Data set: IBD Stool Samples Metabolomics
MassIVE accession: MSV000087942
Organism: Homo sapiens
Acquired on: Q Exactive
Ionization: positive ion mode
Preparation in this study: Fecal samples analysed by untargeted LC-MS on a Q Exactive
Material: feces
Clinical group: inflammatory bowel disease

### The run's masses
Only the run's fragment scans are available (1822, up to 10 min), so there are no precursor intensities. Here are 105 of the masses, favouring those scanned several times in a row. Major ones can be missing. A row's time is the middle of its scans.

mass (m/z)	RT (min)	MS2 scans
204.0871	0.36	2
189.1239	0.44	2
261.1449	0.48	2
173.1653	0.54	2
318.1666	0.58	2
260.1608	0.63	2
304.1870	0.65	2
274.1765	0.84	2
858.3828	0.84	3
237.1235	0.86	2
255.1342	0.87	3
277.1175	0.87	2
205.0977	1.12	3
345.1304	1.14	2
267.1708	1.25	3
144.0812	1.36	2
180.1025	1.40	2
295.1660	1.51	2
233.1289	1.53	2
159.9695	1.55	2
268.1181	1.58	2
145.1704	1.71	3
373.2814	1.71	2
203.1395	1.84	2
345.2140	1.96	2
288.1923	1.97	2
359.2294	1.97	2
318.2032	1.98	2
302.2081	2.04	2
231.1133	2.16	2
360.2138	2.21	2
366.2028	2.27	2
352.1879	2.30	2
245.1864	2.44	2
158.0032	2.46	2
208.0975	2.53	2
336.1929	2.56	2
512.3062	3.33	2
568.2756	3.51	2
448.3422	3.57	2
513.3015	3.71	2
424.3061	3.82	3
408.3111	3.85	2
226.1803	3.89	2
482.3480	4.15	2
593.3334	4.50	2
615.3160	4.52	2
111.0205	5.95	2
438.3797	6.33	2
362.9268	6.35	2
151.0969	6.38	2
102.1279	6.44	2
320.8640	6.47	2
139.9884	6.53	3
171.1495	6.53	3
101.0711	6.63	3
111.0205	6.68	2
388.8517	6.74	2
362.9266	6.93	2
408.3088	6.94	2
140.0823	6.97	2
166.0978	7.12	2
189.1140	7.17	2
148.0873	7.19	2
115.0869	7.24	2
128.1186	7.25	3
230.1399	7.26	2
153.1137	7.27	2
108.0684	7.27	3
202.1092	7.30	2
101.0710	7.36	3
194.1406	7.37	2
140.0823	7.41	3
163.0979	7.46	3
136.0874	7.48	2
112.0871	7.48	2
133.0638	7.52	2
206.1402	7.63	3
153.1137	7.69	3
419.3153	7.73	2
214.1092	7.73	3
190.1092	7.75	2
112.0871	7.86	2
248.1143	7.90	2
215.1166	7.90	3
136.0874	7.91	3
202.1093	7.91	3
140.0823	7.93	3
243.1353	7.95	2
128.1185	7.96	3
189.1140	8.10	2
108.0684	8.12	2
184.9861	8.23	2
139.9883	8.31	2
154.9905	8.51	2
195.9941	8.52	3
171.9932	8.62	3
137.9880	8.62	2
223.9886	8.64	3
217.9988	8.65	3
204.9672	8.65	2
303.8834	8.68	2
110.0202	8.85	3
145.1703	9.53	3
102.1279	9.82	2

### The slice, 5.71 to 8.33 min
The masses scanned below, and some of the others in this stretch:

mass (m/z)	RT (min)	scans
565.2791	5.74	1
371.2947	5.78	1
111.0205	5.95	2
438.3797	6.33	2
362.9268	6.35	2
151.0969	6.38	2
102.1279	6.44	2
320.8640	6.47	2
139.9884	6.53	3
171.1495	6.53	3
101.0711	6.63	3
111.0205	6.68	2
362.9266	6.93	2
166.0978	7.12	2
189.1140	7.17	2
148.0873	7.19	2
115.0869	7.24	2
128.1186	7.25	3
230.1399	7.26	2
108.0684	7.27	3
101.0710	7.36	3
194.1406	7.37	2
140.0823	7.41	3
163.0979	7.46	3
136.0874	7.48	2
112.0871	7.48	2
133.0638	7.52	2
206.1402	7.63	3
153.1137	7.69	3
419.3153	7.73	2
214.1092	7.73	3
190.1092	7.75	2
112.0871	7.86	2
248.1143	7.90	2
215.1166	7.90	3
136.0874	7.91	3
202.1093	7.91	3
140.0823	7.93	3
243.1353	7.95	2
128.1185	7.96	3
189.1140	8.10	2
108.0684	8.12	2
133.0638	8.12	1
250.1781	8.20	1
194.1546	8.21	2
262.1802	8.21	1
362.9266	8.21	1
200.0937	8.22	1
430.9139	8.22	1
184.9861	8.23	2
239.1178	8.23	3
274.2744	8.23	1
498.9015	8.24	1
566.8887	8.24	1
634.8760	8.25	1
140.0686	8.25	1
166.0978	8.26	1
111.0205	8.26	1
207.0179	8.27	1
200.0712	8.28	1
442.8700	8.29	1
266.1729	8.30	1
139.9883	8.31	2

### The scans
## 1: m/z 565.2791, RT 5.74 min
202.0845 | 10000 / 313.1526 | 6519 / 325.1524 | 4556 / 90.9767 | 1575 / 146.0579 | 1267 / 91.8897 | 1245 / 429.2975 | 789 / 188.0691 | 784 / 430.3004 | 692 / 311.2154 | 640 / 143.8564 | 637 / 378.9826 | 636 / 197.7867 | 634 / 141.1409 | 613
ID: Tentative formulas, best first: C27H42N4O7P+ 0.26. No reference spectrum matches.

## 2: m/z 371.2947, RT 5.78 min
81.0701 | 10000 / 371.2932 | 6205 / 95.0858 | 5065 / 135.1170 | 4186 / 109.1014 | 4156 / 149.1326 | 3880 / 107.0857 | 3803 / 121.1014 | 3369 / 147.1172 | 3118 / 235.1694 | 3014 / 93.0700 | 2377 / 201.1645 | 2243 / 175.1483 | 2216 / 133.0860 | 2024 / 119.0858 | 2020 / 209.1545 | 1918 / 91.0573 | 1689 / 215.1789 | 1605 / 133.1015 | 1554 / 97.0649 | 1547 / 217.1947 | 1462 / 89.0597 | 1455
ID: Best ion formula, uncertain: C25H39O2+. A better scan would help confirm this. (p = 0.87).
Ranked candidates for C25H42O4 [M+H-2H2O]+: 0.07 CC(CC(C)C1CCC2C3C(O)CC4CC(O)CCC4(C)C3CCC12C)C(=O)O | 0.04 Homochenodeoxycholic acid, CC(CCCC(=O)O)C1CCC2C3C(O)CC4CC(O)CCC4(C)C3CCC12C | 0.89 something else
Assigned peaks: 81.0701 = C6H9+ | 93.0700 = C7H9+ | 95.0858 = C7H11+ | 97.0649 = C6H9O+ | 107.0857 = C8H11+ | 109.1014 = C8H13+ | 119.0858 = C9H11+ | 121.1014 = C9H13+ | 133.1015 = C10H13+ | 135.1170 = C10H15+ | 147.1172 = C11H15+ | 149.1326 = C11H17+ | 175.1483 = C13H19+ (C12H20O2 lost) | 201.1645 = C15H21+ (C10H18O2 lost) | 209.1545 = C13H21O2+ (C12H18 lost) | 217.1947 = C16H25+ (C9H14O2 lost) | 235.1694 = C15H23O2+ (C10H16 lost) | 371.2932 = precursor

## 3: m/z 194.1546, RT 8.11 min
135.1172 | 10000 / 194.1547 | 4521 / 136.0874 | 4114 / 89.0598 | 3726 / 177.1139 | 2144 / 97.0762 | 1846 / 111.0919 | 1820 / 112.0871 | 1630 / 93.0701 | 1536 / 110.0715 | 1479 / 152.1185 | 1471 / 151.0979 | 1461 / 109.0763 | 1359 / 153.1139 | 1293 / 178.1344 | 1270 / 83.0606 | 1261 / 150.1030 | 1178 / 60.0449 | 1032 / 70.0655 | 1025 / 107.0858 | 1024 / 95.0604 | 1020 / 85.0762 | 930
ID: Best ion formula, uncertain: C12H20NO+. A better scan would help confirm this.

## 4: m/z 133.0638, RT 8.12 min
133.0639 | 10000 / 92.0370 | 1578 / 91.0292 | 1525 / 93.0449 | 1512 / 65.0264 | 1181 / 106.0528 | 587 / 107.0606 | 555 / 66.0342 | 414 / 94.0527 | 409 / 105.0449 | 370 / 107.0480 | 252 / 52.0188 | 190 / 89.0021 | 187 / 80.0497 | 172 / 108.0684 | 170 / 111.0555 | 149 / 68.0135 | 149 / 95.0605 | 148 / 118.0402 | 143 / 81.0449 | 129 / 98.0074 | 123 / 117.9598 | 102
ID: Precursor loses HCN to 106.0528. Fragments with one fitting formula: 118.0402 C6H4N3+, 105.0449 C6H5N2+, 93.0449 C5H5N2+, 91.0292 C5H3N2+, 66.0342 C4H4N+. No formula scored well. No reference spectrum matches.

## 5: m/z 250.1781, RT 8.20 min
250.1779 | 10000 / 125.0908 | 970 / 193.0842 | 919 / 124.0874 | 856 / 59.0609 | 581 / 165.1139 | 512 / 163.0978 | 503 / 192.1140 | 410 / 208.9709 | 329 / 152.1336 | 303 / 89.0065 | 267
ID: Composition C13H25NNaO2+; not identified further. Another ion of the same compound would help confirm this.

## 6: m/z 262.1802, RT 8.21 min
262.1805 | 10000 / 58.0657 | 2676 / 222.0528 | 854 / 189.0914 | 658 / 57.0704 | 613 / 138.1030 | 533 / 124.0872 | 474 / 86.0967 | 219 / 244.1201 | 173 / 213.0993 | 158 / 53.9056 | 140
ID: Composition C16H24NO2+; not identified further. A better scan would help confirm this. (p = 0.97).
Ranked candidates for C16H25NO3 [M+H-H2O]+: 0.26 Axomadol, COc1cccc(C2(O)CC(O)CCC2CN(C)C)c1 | 0.74 something else
Assigned peaks: 57.0704 = C4H9+ | 58.0657 = C3H8N+ | 86.0967 = C5H12N+ (C11H12O2 lost) | 189.0914 = C12H13O2+ (C4H11N lost) | 262.1805 = precursor

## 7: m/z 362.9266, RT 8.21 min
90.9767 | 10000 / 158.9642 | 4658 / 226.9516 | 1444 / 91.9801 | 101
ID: Reads as salt cluster ion. (p = 0.94)

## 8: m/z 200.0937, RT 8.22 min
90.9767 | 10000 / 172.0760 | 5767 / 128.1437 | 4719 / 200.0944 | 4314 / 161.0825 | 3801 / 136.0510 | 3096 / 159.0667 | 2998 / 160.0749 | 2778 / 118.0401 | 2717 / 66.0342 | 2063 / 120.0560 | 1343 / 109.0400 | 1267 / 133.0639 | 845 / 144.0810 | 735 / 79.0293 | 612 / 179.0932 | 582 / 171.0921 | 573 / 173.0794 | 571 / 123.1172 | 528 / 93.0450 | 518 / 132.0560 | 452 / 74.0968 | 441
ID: Best ion formula, uncertain: C10H10N5+. The call may need more than this one scan.

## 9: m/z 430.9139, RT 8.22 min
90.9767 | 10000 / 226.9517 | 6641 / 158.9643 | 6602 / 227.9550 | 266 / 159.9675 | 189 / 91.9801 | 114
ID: Reads as salt cluster ion. (p = 0.84)

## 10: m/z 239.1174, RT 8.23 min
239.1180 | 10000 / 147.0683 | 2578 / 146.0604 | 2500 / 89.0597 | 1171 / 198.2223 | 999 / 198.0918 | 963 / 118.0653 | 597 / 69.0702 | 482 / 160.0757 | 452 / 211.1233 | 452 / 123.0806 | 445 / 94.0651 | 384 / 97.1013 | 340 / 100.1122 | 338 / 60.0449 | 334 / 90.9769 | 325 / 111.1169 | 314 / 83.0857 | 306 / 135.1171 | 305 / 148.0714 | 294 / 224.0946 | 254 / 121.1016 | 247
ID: Best ion formula, uncertain: C15H15N2O+. (p = 0.59).
Assigned peaks: 60.0449 = C2H6NO+ (C13H9N lost) | 69.0702 = C5H9+ (C10H6N2O lost) | 94.0651 = C6H8N+ (C9H7NO lost) | 118.0653 = C8H8N+ (C7H7NO lost) | 123.0806 = C8H11O+ (C7H4N2 lost) | 146.0604 = C9H8NO+ (C6H7N lost) | 147.0683 = C9H9NO+• | 160.0757 = C10H10NO+ (C5H5N lost) | 198.0918 = C13H12NO+ (C2H3N lost) | 211.1233 = C14H15N2+ (CO lost) | 239.1180 = precursor

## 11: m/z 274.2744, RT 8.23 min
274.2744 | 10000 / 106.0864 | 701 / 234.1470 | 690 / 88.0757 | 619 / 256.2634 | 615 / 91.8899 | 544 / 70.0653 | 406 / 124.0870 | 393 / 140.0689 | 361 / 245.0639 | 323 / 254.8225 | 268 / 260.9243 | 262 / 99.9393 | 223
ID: Likely formula C16H35NO2 ([M+H]+, ion C16H36NO2+).

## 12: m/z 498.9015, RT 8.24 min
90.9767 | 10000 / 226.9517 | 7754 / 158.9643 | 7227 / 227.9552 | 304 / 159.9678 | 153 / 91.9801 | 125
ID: Reads as salt cluster ion. (p = 0.96)

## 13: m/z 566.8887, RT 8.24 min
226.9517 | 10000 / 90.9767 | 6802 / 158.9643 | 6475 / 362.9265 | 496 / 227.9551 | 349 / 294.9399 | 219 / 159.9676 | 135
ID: Reads as salt cluster ion. (p = 0.80)

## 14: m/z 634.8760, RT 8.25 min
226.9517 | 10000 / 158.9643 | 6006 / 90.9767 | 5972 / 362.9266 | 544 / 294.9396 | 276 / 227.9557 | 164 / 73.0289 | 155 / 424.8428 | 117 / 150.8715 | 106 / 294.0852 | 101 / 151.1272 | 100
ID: Reads as salt cluster ion. (p = 0.80)

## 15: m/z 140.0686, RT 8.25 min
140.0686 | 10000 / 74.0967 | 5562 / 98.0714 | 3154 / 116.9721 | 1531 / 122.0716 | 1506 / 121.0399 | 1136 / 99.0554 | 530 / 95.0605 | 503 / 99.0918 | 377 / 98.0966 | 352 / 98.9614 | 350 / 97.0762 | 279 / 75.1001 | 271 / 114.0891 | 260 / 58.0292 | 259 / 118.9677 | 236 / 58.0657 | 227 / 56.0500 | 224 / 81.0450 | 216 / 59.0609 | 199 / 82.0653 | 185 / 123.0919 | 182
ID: Fragments with one fitting formula: 99.0554 C4H7N2O+, 98.0714 C4H8N3+, 95.0605 C5H7N2+. No formula scored well. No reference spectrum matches.

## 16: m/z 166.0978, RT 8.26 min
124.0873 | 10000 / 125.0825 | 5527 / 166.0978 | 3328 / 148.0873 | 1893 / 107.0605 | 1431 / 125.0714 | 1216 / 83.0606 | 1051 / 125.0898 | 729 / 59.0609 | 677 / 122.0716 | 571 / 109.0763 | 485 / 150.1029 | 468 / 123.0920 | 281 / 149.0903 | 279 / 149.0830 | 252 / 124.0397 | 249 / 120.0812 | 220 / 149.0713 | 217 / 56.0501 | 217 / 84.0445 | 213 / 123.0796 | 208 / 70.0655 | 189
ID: Likely formula C8H11N3O ([M+H]+, ion C8H12N3O+). (p = 0.89).
Ranked candidates for C8H11N3O [M+H]+: 0.09 N-(2,5-dimethylpyrimidin-4-yl)acetamide, CC(=O)Nc1nc(C)ncc1C (in silico) | 0.04 CC(=O)Nc1cnc(C)nc1C (in silico) | 0.04 CC(=O)Nc1nc(C)cnc1C (in silico) | 0.83 something else
Assigned peaks: 59.0609 = C2H7N2+ (C6H5NO lost) | 83.0606 = C4H7N2+ (C4H5NO lost) | 107.0605 = C6H7N2+ (C2H5NO lost) | 109.0763 = C6H9N2+ (C2H3NO lost) | 122.0716 = C6H8N3+ (C2H4O lost) | 124.0873 = C6H10N3+ (C2H2O lost) | 125.0714 = C6H9N2O+ (C2H3N lost) | 148.0873 = C8H10N3+ (H2O lost) | 166.0978 = precursor

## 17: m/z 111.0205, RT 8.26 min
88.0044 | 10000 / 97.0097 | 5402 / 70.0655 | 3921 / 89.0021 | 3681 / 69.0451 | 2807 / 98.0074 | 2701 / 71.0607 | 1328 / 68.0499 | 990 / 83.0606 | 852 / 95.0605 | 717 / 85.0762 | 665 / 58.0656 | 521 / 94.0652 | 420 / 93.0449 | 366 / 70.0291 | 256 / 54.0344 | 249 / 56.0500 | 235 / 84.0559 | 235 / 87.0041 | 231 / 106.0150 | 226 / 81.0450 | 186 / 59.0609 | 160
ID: No formula scored well. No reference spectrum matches.

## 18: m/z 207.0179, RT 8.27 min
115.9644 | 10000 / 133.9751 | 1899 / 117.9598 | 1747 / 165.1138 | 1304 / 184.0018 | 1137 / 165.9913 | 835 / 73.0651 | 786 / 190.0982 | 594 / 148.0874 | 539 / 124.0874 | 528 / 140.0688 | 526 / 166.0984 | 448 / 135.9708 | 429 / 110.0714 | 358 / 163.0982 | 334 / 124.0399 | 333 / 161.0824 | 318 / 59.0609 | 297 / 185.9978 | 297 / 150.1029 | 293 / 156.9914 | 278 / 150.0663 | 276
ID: Reads as inorganic or metal-containing ion. A better scan would help confirm this. (p = 0.78)

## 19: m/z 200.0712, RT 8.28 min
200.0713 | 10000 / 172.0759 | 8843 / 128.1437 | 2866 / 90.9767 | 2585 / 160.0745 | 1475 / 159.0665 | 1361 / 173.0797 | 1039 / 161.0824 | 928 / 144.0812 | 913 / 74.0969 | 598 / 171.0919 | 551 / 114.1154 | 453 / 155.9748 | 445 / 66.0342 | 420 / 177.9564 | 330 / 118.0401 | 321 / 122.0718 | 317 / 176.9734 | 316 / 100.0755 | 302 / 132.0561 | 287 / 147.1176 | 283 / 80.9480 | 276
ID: Precursor loses CO to 172.0759. Fragments with one fitting formula: 144.0812 C10H10N+. No formula scored well. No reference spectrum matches.

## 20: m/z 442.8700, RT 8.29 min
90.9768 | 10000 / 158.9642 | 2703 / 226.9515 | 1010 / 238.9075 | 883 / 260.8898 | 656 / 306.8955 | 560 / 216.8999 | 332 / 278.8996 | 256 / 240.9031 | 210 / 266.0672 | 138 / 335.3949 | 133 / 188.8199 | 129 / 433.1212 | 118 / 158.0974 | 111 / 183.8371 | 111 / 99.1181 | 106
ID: Reads as inorganic or metal-containing ion. (p = 0.80)

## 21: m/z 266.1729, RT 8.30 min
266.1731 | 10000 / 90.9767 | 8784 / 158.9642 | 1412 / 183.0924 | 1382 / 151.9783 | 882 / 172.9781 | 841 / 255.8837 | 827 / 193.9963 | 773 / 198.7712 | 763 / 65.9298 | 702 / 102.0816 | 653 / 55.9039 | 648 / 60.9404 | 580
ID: Composition C13H25NNaO3+; not identified further. Another ion of the same compound would help confirm this. Much of the strong signal is not assigned to this ion.

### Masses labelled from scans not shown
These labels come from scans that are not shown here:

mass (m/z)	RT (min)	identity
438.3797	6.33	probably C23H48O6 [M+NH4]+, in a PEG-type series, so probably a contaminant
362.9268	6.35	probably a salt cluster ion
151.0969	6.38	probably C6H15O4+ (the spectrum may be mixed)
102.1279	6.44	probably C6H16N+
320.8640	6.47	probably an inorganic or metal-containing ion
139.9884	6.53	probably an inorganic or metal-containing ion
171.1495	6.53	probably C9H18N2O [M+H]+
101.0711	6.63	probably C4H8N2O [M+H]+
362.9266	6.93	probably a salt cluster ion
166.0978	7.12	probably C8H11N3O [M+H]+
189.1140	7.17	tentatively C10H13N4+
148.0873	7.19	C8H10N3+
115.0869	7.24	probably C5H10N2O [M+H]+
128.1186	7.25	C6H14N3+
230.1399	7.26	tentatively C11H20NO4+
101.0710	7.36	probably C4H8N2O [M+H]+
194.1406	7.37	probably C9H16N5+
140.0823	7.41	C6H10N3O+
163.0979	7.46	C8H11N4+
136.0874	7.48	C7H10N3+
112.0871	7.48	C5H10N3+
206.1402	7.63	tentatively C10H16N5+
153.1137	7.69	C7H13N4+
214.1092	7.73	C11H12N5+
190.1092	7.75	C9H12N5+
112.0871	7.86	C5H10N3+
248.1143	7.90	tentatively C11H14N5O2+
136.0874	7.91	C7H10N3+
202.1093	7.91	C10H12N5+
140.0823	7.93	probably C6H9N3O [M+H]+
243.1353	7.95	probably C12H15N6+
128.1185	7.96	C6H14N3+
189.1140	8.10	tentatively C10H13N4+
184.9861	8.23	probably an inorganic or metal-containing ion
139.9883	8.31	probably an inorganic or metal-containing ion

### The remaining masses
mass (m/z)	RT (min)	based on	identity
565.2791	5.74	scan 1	unknown
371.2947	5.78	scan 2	tentatively C25H39O2+
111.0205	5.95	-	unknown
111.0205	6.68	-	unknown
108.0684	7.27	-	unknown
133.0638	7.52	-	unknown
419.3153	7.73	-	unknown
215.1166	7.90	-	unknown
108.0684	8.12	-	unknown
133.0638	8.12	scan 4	unknown
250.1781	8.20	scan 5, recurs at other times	probably C13H25NNaO2+ (perhaps background, or a peak's tail)
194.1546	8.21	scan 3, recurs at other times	tentatively C12H20NO+ (perhaps background, or a peak's tail)
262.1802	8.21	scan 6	probably C16H24NO2+
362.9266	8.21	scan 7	probably a salt cluster ion
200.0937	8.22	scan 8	tentatively C10H10N5+
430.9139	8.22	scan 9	probably a salt cluster ion
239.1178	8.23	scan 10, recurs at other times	tentatively C15H15N2O+ (perhaps background, or a peak's tail)
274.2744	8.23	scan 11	probably C16H35NO2 [M+H]+
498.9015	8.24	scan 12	probably a salt cluster ion
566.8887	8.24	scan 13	probably a salt cluster ion
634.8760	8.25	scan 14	probably a salt cluster ion
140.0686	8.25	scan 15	unknown
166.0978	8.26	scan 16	probably C8H11N3O [M+H]+
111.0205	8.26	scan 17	unknown
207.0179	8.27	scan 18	probably an inorganic or metal-containing ion
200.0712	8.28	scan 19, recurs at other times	unknown (perhaps background, or a peak's tail)
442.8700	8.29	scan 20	probably an inorganic or metal-containing ion
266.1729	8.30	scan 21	probably C13H25NNaO3+ (the spectrum may be mixed)